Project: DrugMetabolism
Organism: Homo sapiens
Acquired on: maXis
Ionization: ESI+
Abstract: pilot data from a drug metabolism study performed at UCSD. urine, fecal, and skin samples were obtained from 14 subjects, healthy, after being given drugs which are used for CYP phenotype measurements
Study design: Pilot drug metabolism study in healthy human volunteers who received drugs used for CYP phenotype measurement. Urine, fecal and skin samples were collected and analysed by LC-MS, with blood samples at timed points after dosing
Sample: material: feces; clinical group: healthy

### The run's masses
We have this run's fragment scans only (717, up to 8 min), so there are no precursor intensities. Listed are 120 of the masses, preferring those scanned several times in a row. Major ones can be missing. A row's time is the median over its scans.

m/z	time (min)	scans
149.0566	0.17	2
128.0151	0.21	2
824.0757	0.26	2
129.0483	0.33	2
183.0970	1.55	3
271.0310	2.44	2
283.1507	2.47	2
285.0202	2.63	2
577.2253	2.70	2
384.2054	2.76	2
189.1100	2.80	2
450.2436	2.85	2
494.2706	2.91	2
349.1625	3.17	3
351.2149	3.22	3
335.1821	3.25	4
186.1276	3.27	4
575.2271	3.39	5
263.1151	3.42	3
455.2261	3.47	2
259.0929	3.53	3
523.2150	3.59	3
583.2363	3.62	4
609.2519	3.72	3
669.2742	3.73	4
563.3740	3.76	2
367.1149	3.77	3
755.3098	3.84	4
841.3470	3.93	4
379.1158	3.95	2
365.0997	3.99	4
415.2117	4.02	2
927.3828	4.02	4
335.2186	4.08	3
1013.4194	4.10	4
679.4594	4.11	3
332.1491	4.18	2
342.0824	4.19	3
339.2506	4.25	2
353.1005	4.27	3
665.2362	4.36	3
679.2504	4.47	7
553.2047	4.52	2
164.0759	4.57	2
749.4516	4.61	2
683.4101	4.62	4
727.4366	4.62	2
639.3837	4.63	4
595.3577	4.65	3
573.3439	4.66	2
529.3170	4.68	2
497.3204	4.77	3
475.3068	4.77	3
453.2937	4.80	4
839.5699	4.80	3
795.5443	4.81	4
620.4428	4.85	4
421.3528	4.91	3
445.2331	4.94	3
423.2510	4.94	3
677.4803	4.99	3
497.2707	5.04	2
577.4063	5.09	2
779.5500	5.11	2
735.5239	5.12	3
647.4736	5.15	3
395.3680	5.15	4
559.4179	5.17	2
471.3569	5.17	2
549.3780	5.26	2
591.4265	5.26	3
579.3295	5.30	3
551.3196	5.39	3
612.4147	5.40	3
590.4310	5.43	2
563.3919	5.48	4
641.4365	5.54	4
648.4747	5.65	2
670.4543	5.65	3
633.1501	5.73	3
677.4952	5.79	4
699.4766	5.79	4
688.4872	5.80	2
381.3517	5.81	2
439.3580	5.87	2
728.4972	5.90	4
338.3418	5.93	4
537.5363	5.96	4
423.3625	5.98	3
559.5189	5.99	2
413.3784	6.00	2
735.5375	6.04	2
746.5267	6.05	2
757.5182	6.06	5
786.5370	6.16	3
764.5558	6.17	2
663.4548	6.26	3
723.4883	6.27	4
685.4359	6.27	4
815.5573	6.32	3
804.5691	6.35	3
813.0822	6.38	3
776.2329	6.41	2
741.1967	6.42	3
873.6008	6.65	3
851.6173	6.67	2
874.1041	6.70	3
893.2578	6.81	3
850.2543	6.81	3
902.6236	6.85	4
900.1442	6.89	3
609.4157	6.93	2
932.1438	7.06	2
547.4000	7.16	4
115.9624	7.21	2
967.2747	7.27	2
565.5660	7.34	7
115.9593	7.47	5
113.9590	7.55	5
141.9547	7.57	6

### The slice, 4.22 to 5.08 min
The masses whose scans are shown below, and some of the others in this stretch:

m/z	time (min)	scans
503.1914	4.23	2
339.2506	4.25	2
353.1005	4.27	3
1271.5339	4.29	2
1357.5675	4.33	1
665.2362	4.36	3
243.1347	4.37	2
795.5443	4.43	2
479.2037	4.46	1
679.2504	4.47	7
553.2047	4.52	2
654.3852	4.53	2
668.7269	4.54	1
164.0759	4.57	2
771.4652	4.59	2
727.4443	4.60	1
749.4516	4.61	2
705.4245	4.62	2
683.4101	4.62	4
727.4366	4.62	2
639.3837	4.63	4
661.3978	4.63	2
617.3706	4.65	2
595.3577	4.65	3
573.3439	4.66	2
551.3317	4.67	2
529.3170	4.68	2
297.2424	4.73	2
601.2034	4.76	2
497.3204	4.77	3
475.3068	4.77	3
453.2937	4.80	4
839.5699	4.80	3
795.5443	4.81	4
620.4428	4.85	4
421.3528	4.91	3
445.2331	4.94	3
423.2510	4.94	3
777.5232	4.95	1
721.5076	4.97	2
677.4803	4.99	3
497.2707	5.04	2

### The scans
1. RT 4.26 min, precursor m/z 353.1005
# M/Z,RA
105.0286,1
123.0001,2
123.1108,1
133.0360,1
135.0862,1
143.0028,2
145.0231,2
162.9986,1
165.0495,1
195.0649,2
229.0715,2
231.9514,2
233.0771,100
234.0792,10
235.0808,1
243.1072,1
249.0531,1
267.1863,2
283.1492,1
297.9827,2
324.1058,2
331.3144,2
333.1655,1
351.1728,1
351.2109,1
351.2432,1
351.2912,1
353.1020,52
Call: Ion C18H18NaO6+, likely [M+Na]+ of C18H18O6; structure open. This scan alone may not settle the call.
Chance of each structure for C18H18O6 [M+Na]+: O=C(OCCOCCOC(=O)c1ccccc1O)c1ccccc1 (in silico) 0.18 | not listed 0.82
Annotated peaks: m/z 233.0771 C11H14NaO4+ | m/z 353.1020 C18H18NaO6+ precursor

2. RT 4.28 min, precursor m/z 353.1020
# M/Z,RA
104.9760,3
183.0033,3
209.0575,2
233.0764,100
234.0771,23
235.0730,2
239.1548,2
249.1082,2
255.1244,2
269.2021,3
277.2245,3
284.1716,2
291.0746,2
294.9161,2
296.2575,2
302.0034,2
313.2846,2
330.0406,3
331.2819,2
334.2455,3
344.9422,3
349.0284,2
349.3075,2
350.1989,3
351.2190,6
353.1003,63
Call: Ion C18H18NaO6+, likely [M+Na]+ of C18H18O6; structure open. This scan alone may not settle the call.
Chance of each structure for C18H18O6 [M+Na]+: O=C(OCCOCCOC(=O)c1ccccc1O)c1ccccc1 (in silico) 0.12 | not listed 0.88
Annotated peaks: m/z 233.0764 C11H14NaO4+ | m/z 353.1003 C18H18NaO6+ precursor

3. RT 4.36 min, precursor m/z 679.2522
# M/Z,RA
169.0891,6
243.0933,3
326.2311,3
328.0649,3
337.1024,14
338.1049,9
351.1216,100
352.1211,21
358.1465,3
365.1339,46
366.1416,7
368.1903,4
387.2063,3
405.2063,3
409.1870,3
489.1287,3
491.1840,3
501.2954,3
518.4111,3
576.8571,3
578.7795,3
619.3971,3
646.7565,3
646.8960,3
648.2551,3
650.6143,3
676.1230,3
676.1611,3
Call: Best ion formula, uncertain: C38H40NaO10+.

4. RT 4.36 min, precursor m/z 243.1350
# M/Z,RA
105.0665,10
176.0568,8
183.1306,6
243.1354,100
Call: [M+Na]+ of C14H20O2; best candidate, uncertain: 2-Phenylethyl hexanoate, CCCCCC(=O)OCCc1ccccc1.

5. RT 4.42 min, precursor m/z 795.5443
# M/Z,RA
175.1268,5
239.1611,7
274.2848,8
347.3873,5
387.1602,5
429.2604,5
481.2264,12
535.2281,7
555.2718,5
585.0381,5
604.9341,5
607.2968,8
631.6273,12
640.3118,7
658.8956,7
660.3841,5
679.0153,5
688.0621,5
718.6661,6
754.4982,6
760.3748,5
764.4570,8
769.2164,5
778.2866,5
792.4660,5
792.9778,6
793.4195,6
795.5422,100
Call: Best ion formula, uncertain: C39H80NaO14+. Another ion of the same compound would help confirm this.

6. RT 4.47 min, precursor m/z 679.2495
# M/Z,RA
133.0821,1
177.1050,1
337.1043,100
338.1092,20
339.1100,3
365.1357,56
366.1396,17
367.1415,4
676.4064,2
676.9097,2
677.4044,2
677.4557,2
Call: Best ion formula, uncertain: C38H40NaO10+. Another ion of the same compound would help confirm this.

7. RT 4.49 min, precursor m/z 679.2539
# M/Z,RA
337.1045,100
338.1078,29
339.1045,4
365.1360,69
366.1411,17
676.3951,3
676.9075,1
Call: Ranked ion formulas (unconfirmed): C33H43O15+, score 0.13; C40H39O10+, score 0.09. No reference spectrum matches.

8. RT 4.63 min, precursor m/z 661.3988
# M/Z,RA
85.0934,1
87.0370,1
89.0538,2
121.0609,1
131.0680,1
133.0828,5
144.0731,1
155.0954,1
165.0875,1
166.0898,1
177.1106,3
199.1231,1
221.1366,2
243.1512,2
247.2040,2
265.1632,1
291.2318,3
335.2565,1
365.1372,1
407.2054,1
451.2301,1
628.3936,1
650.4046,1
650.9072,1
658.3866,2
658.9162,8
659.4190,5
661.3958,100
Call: Best ion formula, uncertain: C30H61O15+.

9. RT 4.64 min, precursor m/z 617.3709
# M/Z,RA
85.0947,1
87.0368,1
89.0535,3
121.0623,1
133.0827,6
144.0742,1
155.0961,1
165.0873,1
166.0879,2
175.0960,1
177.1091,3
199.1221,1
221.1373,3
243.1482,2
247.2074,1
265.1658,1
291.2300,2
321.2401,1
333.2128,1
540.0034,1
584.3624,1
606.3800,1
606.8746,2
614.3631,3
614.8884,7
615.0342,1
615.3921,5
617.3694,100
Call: Best ion formula, uncertain: C28H57O14+. This scan alone may not settle the call.

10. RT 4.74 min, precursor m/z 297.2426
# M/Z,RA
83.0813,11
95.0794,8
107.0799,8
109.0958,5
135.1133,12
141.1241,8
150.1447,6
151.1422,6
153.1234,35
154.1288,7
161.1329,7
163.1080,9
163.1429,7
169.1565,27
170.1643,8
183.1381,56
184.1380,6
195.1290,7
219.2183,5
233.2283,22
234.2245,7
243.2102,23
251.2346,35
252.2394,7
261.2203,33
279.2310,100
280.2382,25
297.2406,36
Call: Ion C18H33O3+, likely [M+H]+ of C18H32O3; structure open.
Annotated peaks: m/z 161.1329 C12H17+ | m/z 169.1565 C11H21O+ | m/z 183.1381 C11H19O2+ | m/z 243.2102 C18H27+ loss of 3 H2O | m/z 251.2346 C17H31O+ loss of CH2O2 | m/z 261.2203 C18H29O+ loss of 2 H2O | m/z 279.2310 C18H31O2+ loss of H2O | m/z 297.2406 C18H33O3+ precursor

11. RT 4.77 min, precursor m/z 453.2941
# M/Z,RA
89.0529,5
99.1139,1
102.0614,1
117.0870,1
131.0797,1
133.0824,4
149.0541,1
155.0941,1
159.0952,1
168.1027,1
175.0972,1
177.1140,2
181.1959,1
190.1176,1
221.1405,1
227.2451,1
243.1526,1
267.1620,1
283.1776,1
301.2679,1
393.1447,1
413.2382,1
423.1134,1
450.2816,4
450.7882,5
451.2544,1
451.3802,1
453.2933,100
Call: Low-mass fragments fit 131.0797 C5H11N2O2+. No confident formula. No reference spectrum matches.

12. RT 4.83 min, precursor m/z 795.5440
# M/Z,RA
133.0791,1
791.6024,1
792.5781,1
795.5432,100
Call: Best ion formula, uncertain: C39H80NaO14+. Another ion of the same compound would help confirm this.

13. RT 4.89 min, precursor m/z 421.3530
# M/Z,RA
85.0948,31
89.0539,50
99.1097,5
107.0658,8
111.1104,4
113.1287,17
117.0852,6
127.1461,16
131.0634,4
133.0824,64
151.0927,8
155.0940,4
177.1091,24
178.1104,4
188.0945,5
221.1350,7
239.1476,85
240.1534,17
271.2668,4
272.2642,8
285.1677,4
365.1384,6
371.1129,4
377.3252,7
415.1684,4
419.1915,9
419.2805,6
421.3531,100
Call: Composition C23H49O6+; not identified further. This scan alone may not settle the call. Some main peaks are unassigned, so the spectrum may be mixed.

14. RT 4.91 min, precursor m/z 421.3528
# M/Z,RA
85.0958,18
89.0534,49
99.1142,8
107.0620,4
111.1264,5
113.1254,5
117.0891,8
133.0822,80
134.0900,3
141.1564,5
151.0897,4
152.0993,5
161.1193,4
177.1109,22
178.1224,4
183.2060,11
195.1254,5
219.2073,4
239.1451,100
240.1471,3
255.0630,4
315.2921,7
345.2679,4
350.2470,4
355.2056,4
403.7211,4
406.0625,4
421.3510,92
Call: Composition C23H49O6+; not identified further. This scan alone may not settle the call. Some main peaks are unassigned, so the spectrum may be mixed.

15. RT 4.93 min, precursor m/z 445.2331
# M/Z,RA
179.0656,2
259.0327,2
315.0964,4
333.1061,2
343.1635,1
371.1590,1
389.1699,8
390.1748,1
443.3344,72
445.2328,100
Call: Best ion formula, uncertain: C20H39NaO7P+.

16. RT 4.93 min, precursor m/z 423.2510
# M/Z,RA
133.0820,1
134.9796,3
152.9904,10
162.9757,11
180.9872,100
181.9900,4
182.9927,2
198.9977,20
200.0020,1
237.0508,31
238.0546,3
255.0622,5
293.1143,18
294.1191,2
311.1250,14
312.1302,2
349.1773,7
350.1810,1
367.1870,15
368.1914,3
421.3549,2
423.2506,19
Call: [M+H]+ of C20H39O7P, probably dibutyl 2-dibutoxyphosphorylbutanedioate, CCCCOC(=O)CC(C(=O)OCCCC)P(=O)(OCCCC)OCCCC.
Chance of each structure for C20H39O7P [M+H]+: dibutyl 2-dibutoxyphosphorylbutanedioate, CCCCOC(=O)CC(C(=O)OCCCC)P(=O)(OCCCC)OCCCC 0.76 | not listed 0.24
Annotated peaks: m/z 180.9872 C4H6O6P+ | m/z 198.9977 C4H8O7P+ | m/z 237.0508 C8H14O6P+ | m/z 255.0622 C8H16O7P+ | m/z 293.1143 C12H22O6P+ | m/z 311.1250 C12H24O7P+ | m/z 349.1773 C16H30O6P+ loss of C4H10O | m/z 367.1870 C16H32O7P+ loss of C4H8 | m/z 423.2506 C20H40O7P+ precursor

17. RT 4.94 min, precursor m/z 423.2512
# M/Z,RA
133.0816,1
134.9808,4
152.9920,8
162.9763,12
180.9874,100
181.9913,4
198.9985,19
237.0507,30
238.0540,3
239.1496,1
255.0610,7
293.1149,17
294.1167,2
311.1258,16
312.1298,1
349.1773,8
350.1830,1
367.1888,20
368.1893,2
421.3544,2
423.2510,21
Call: [M+H]+ of C20H39O7P, probably dibutyl 2-dibutoxyphosphorylbutanedioate, CCCCOC(=O)CC(C(=O)OCCCC)P(=O)(OCCCC)OCCCC.
Chance of each structure for C20H39O7P [M+H]+: dibutyl 2-dibutoxyphosphorylbutanedioate, CCCCOC(=O)CC(C(=O)OCCCC)P(=O)(OCCCC)OCCCC 0.76 | not listed 0.24
Annotated peaks: m/z 180.9874 C4H6O6P+ | m/z 198.9985 C4H8O7P+ | m/z 237.0507 C8H14O6P+ | m/z 255.0610 C8H16O7P+ | m/z 293.1149 C12H22O6P+ | m/z 311.1258 C12H24O7P+ | m/z 349.1773 C16H30O6P+ loss of C4H10O | m/z 367.1888 C16H32O7P+ loss of C4H8 | m/z 423.2510 C20H40O7P+ precursor

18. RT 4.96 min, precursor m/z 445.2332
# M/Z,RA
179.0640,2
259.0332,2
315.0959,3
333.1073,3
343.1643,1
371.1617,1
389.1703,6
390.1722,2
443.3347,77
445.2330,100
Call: Appears at about the same time as scan 16, and together they fit one molecule, C20H39O7P, as [M+H]+ there and [M+Na]+ here. The ion is then C20H39NaO7P+.

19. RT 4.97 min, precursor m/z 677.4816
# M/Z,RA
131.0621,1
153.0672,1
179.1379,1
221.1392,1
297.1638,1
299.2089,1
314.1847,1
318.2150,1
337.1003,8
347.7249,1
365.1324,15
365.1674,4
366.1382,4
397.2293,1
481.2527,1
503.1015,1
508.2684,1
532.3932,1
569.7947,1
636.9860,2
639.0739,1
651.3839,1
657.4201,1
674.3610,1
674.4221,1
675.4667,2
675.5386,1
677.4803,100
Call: Composition C34H70NaO11+; not identified further. Another ion of the same compound would help confirm this.

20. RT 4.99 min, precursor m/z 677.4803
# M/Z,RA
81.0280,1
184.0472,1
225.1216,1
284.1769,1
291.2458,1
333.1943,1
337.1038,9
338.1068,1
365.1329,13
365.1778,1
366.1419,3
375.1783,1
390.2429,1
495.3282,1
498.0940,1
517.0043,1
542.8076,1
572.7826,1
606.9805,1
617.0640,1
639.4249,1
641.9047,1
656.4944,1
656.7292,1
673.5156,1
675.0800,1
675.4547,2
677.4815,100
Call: Composition C34H70NaO11+; not identified further. Another ion of the same compound would help confirm this.

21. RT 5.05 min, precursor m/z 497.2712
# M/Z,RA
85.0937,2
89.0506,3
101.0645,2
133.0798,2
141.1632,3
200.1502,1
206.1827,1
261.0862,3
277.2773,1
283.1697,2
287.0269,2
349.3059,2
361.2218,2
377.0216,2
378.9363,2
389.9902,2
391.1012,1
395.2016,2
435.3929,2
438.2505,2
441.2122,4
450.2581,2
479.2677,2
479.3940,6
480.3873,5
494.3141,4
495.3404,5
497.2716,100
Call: Composition C24H42NaO9+; not identified further. Another ion of the same compound would help confirm this.

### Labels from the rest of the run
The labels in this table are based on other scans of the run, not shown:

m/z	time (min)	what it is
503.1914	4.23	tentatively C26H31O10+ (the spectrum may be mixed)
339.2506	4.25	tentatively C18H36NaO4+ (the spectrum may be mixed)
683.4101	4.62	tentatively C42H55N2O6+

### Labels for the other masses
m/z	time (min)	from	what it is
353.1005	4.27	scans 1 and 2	probably C18H18O6 [M+Na]+
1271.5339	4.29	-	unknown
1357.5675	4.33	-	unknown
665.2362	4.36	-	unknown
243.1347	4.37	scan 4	tentatively 2-Phenylethyl hexanoate, C14H20O2 [M+Na]+
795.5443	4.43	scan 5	tentatively C39H80NaO14+
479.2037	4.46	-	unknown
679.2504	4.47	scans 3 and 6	tentatively C38H40NaO10+
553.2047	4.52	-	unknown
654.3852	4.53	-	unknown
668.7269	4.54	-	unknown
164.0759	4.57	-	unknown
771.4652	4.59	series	probably a PEG-type polymer or detergent, in a series 44.026 Da apart in neutral mass
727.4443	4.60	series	probably a PEG-type polymer or detergent, in a series 44.026 Da apart in neutral mass
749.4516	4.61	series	probably a PEG-type polymer or detergent, in a series 44.026 Da apart in neutral mass
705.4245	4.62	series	probably a PEG-type polymer or detergent, in a series 44.026 Da apart in neutral mass
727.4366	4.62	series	probably a PEG-type polymer or detergent, in a series 44.026 Da apart in neutral mass
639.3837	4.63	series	probably a PEG-type polymer or detergent, in a series 44.026 Da apart in neutral mass
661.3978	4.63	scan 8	tentatively C30H61O15+, in a PEG-type series, so probably a contaminant
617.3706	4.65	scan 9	tentatively C28H57O14+, in a PEG-type series, so probably a contaminant
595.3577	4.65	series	probably a PEG-type polymer or detergent, in a series 44.026 Da apart in neutral mass
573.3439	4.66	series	probably a PEG-type polymer or detergent, in a series 44.026 Da apart in neutral mass
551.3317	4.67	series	probably a PEG-type polymer or detergent, in a series 44.026 Da apart in neutral mass
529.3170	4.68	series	probably a PEG-type polymer or detergent, in a series 44.026 Da apart in neutral mass
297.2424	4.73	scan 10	probably C18H32O3 [M+H]+
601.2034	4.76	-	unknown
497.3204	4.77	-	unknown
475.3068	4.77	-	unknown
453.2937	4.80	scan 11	unknown
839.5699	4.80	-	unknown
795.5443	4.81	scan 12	tentatively C39H80NaO14+
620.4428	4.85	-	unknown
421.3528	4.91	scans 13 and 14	probably C23H49O6+ (the spectrum may be mixed)
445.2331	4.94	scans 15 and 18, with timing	probably [M+Na]+ of the molecule that gives 423.2510 (likely dibutyl 2-dibutoxyphosphorylbutanedioate), usually a lab contaminant
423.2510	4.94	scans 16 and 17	likely dibutyl 2-dibutoxyphosphorylbutanedioate, C20H39O7P [M+H]+, usually a lab contaminant
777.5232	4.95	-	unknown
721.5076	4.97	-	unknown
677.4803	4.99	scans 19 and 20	probably C34H70NaO11+
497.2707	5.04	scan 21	probably C24H42NaO9+

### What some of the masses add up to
- At 4.94 min, 2 masses probably come from one molecule, likely dibutyl 2-dibutoxyphosphorylbutanedioate (C20H39O7P), usually a lab contaminant: 423.2510 [M+H]+ and 445.2331 [M+Na]+.